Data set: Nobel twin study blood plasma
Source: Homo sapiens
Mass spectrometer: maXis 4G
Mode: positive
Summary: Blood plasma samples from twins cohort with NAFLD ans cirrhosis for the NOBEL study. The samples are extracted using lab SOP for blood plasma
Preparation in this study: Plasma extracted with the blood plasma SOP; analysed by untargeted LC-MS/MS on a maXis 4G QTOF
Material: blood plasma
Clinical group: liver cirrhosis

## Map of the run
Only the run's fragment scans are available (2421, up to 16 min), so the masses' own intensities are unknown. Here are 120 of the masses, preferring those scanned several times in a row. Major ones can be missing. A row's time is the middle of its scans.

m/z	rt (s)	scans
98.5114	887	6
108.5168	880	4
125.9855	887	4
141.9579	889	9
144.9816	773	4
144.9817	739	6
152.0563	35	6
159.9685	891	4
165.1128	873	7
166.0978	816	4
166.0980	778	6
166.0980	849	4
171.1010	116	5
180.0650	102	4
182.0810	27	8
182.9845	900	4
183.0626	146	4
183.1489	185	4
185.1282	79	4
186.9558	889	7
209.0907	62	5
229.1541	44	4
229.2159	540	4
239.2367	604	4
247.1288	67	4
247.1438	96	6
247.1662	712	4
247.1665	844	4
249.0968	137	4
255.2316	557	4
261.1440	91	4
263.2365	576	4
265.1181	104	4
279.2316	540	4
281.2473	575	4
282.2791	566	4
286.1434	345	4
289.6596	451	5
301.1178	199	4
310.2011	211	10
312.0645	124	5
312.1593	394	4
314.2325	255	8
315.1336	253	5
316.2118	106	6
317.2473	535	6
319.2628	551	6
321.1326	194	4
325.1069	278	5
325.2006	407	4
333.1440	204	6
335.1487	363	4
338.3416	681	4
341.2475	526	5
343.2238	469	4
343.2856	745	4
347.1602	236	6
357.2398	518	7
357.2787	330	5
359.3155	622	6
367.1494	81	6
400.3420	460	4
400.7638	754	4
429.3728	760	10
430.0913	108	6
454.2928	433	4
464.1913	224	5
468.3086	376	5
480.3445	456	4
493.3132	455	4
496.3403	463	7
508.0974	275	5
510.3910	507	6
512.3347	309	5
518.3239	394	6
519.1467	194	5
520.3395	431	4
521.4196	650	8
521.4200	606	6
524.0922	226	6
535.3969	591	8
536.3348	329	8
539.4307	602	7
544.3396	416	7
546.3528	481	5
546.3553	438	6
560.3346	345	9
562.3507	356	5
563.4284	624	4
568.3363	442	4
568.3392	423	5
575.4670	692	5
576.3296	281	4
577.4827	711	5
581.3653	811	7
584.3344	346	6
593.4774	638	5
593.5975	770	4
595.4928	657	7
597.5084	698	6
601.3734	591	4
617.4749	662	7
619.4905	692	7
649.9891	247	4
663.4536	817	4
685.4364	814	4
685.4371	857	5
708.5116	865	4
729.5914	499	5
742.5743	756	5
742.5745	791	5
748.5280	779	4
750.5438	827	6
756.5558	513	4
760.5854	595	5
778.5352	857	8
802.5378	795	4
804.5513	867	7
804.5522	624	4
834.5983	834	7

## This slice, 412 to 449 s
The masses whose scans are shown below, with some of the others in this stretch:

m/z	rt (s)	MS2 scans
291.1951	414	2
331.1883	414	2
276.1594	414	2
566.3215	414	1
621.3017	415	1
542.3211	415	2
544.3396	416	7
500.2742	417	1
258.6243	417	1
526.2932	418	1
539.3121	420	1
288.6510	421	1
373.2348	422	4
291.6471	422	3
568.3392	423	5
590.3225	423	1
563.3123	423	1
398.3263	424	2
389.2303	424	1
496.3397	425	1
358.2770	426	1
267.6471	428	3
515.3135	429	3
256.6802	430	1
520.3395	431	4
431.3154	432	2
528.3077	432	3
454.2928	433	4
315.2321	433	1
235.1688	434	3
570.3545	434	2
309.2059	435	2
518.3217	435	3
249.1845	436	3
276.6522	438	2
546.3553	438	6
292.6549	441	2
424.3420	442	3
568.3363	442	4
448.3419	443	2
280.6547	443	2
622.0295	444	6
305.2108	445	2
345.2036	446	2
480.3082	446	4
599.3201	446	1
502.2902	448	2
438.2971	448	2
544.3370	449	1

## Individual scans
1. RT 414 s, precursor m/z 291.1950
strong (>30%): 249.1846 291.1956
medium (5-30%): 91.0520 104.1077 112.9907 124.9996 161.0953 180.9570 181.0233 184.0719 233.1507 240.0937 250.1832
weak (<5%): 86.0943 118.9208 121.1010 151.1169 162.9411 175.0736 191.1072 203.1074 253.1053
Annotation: Fragments: 249.1846 C16H25O2+, 175.0736 C11H11O2+, 161.0953 C11H13O+, 121.1010 C9H13+. Composition C18H27O3+; not identified further. (p = 1.00).
Chance of each structure for C18H26O3 [M+H]+:
- Octinoxate, CCCCC(CC)COC(=O)C=Cc1ccc(OC)cc1 0.10
- COc1cc(C)c(OC(C)=O)c2c1C(C)CCC2C(C)C 0.06
- something else 0.84

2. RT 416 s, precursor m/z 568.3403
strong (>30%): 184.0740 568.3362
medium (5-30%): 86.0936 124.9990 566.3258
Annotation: [M+H]+ of LPC 22:6, C30H50NO7P (rule-based lipid annotation). The chain is known only by its carbons and double bonds.

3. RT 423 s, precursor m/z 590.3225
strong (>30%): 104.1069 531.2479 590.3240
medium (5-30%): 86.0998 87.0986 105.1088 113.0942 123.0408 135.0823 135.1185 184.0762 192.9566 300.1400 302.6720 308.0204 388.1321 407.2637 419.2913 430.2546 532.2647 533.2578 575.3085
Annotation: Elutes with scan 2, and the two masses fit one molecule, C30H50NO7P, as [M+H]+ there and [M+Na]+ here. Without that clue: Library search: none. Formula: undetermined. Neutral losses: C3H9N to 531.2479. Small ions: 104.1069 C5H14NO+.

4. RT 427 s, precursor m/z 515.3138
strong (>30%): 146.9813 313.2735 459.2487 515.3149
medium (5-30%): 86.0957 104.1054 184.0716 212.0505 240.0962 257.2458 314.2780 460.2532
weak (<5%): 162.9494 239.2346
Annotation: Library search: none. Formula: undetermined. Neutral losses: C4H8 to 459.2487. Small ions: 86.0957 C5H12N+.

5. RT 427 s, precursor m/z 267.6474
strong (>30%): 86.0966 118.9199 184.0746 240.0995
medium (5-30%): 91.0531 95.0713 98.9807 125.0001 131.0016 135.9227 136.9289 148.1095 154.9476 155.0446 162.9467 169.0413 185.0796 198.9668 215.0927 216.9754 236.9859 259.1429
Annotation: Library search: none. Formula: undetermined.

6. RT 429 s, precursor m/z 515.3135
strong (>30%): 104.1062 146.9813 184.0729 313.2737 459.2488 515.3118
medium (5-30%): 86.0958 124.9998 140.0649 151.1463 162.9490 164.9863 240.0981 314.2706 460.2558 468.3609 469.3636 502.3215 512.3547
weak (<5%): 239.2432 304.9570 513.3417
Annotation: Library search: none. Formula: undetermined. Neutral losses: C4H8 to 459.2488. Small ions: 104.1062 C5H14NO+, 86.0958 C5H12N+.

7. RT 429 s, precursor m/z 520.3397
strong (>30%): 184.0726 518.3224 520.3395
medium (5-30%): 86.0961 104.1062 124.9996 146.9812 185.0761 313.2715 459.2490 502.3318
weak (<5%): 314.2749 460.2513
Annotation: C26H51NO7P+; most likely C26H50NO7P as [M+H]+. No structure assigned. (p = 0.82) Likely class: Glycerophospholipids.

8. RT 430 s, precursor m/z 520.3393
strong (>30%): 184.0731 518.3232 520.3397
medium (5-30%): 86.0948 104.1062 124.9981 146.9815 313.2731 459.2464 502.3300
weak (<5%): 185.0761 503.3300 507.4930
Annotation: Tentatively the lipid LPC 18:2 (C26H50NO7P, [M+H]+). (p = 0.52)

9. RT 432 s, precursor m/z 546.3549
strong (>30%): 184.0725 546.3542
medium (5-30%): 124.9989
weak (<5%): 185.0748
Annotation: Fragments: 184.0725 C5H15NO4P+, 124.9989 C2H6O4P+. Probably LPC 20:3, C28H52NO7P, as [M+H]+. (p = 0.72)

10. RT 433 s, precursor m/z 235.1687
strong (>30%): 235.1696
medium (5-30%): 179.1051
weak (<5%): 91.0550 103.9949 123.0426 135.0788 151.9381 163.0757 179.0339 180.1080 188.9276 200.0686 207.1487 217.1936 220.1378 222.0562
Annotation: [M+H]+ of C15H22O2; best candidate, uncertain: 3,5-Ditert-butyl-4-hydroxybenzaldehyde, CC(C)(C)c1cc(C=O)cc(C(C)(C)C)c1O. This scan alone may not settle the call. (p = 0.68).
Chance of each structure for C15H22O2 [M+H]+:
- 3,5-Ditert-butyl-4-hydroxybenzaldehyde, CC(C)(C)c1cc(C=O)cc(C(C)(C)C)c1O 0.68
- 3,5-Di-tert-butylsalicylaldehyde, CC(C)(C)c1cc(C=O)c(O)c(C(C)(C)C)c1 0.17
- something else 0.15

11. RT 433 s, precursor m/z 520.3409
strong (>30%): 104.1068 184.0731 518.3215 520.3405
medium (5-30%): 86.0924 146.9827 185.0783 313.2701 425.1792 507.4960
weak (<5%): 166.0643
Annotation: C26H51NO7P+; most likely C26H50NO7P as [M+H]+. No structure assigned. (p = 0.79) Likely class: Glycerophospholipids.

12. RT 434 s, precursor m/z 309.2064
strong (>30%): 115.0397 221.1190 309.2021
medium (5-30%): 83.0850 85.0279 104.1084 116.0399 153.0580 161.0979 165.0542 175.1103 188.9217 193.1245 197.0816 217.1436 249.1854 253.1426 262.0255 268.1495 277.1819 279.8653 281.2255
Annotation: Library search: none. Formula: undetermined. Neutral losses: C4H8 to 253.1426, C2H4O2 to 249.1854. Small ions: 85.0279 C4H5O2+, 83.0850 C6H11+.

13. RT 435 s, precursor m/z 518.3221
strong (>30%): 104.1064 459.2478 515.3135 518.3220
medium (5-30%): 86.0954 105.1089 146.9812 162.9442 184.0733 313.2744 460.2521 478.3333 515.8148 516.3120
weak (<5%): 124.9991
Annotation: Tentatively the lipid LPC 16:0 (C24H50NO7P, [M+Na]+). (p = 0.57)

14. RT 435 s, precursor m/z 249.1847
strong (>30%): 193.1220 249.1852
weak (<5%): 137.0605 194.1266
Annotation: [M+H]+ of C16H24O2; best candidate, uncertain: 3',5'-Bis(tert-butyl)-4'-hydroxyacetophenone, CC(=O)c1cc(C(C)(C)C)c(O)c(C(C)(C)C)c1. This scan alone may not settle the call. (p = 0.62).
Chance of each structure for C16H24O2 [M+H]+:
- 3',5'-Bis(tert-butyl)-4'-hydroxyacetophenone, CC(=O)c1cc(C(C)(C)C)c(O)c(C(C)(C)C)c1 0.62
- something else 0.38

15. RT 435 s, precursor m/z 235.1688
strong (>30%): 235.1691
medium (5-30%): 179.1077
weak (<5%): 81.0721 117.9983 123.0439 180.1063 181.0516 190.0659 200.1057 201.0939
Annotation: Composition C15H23O2+; not identified further. This scan alone may not settle the call.

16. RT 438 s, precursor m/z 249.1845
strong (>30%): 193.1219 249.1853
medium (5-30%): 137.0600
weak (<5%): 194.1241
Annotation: C16H25O2+; most likely C16H24O2 as [M+H]+. No structure assigned. This scan alone may not settle the call. (p = 0.92).
Chance of each structure for C16H24O2 [M+H]+:
- 3',5'-Bis(tert-butyl)-4'-hydroxyacetophenone, CC(=O)c1cc(C(C)(C)C)c(O)c(C(C)(C)C)c1 0.39
- 1-(3,5-dibutyl-4-hydroxyphenyl)ethanone, CCCCc1cc(C(C)=O)cc(CCCC)c1O 0.03
- something else 0.58

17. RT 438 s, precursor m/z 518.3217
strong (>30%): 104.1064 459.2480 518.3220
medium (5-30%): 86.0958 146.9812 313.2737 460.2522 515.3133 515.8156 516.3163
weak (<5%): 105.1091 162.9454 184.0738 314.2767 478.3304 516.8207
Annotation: Tentatively the lipid LPC 16:0 (C24H50NO7P, [M+Na]+). (p = 0.57)

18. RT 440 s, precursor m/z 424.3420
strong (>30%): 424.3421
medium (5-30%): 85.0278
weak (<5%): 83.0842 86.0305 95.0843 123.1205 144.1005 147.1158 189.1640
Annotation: Composition C25H46NO4+; not identified further. This scan alone may not settle the call. (p = 0.97)

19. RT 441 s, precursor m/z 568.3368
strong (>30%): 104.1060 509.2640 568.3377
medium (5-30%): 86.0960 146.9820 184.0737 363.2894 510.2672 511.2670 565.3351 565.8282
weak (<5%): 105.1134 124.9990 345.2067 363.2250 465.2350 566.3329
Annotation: Appears at about the same time as scan 9, and together they fit one molecule, C28H52NO7P, as [M+H]+ there and [M+Na]+ here. The ion is then C28H52NNaO7P+.

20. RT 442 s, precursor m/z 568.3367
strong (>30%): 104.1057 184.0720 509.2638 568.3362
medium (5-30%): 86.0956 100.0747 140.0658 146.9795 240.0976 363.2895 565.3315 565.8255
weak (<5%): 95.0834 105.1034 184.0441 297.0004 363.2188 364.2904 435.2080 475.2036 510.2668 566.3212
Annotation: Comes out with scan 9, and together they fit one molecule, C28H52NO7P, as [M+H]+ there and [M+Na]+ here. So this ion is probably C28H52NNaO7P+.

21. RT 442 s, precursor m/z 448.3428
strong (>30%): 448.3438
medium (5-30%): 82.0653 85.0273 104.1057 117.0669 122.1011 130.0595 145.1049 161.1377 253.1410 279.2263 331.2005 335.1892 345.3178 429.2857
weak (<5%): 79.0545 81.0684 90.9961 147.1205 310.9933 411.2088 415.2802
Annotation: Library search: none. Formula: undetermined. Small ions: 82.0653 C5H8N+, 79.0545 C6H7+.

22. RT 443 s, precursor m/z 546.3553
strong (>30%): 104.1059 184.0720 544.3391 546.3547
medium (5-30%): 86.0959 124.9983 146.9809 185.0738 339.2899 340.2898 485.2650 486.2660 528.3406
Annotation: Tentatively the lipid LPC 20:3 (C28H52NO7P, [M+H]+).

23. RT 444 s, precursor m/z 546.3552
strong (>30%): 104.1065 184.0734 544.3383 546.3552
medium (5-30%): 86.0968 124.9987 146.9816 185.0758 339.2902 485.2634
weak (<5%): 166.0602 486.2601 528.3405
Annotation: Tentatively the lipid LPC 20:3 (C28H52NO7P, [M+H]+). (p = 0.70)

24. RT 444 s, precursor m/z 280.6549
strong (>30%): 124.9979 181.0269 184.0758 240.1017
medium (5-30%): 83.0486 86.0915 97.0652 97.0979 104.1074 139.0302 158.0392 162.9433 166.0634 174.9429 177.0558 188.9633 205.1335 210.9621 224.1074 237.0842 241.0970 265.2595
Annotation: Likely inorganic or metal-containing ion. This scan alone may not settle the call. (p = 0.78)

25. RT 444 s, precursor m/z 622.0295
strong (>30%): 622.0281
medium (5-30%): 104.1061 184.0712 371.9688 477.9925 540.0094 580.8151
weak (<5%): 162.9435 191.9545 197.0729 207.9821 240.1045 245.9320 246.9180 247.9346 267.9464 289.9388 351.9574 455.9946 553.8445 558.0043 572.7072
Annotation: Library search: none. Formula: undetermined. Small ions: 104.1061 C5H14NO+.

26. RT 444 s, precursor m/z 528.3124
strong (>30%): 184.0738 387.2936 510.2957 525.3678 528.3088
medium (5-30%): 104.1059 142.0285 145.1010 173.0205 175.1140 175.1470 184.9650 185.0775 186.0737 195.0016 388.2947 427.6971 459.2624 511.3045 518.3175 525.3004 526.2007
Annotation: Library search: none. Formula: undetermined. Neutral losses: C2H8NO4P to 387.2936. Small ions: 145.1010 C11H13+, 104.1059 C5H14NO+.

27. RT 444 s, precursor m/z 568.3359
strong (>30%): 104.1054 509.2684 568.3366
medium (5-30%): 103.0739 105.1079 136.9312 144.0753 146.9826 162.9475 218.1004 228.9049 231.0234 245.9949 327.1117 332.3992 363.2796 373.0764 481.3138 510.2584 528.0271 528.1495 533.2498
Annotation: This mass peaks at the same time as that of scan 9, and the two masses fit one molecule, C28H52NO7P, as [M+H]+ there and [M+Na]+ here. That would make the ion C28H52NNaO7P+.

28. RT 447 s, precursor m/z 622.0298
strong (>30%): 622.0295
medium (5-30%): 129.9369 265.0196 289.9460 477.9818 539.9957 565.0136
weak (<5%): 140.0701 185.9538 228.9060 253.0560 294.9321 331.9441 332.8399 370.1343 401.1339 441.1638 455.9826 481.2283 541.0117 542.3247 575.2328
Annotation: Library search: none. Formula: undetermined. Small ions: 140.0701 C7H10NO2+.

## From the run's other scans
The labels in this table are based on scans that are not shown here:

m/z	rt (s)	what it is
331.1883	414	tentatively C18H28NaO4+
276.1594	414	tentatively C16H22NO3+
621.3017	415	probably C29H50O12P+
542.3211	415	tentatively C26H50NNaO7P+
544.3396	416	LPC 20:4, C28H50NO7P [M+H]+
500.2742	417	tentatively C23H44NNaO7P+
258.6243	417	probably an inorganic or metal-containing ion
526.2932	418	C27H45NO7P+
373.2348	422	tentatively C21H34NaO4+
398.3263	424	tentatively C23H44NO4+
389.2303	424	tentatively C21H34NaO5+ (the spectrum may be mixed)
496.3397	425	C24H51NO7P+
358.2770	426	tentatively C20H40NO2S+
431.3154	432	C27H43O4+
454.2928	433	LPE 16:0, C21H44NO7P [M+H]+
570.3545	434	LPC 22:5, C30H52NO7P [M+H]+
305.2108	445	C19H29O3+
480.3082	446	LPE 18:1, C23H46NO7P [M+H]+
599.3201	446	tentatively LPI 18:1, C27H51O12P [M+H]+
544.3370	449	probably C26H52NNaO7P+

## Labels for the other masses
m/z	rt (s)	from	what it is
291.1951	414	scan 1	C18H27O3+
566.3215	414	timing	probably [M+Na]+ of the molecule that gives 544.3396 (LPC 20:4)
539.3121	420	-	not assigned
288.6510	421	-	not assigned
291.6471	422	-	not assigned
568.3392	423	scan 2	LPC 22:6, C30H50NO7P [M+H]+
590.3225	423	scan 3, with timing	probably [M+Na]+ of the molecule that gives 568.3392 (LPC 22:6)
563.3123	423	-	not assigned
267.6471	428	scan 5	not assigned
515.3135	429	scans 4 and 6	not assigned
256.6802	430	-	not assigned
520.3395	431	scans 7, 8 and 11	tentatively LPC 18:2, C26H50NO7P [M+H]+
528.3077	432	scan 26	not assigned
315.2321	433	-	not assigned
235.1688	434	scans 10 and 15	tentatively 3,5-Ditert-butyl-4-hydroxybenzaldehyde, C15H22O2 [M+H]+, usually a lab contaminant
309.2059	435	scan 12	not assigned
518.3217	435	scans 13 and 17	tentatively LPC 16:0, C24H50NO7P [M+Na]+
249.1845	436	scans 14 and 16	tentatively 3',5'-Bis(tert-butyl)-4'-hydroxyacetophenone, C16H24O2 [M+H]+, usually a lab contaminant
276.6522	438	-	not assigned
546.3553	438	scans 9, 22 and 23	likely LPC 20:3, C28H52NO7P [M+H]+
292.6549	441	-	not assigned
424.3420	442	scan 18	probably C25H46NO4+
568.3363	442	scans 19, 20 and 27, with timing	probably [M+Na]+ of the molecule that gives 546.3553 (likely LPC 20:3)
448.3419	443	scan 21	not assigned
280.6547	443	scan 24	probably an inorganic or metal-containing ion
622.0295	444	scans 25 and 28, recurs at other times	not assigned (perhaps background, or a peak's tail)
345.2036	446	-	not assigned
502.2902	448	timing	probably [M+Na]+ of the molecule that gives 480.3082 (LPE 18:1)
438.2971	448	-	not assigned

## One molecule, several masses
- At 416 s, 2 masses probably come from one molecule, LPC 20:4 (C28H50NO7P): 544.3396 [M+H]+ and 566.3215 [M+Na]+.
- At 423 s, 2 masses probably come from one molecule, LPC 22:6 (C30H50NO7P): 568.3392 [M+H]+ and 590.3225 [M+Na]+.
- At 438 s, 2 masses probably come from one molecule, likely LPC 20:3 (C28H52NO7P): 546.3553 [M+H]+ and 568.3363 [M+Na]+.
- At 446 s, 2 masses probably come from one molecule, LPE 18:1 (C23H46NO7P): 480.3082 [M+H]+ and 502.2902 [M+Na]+.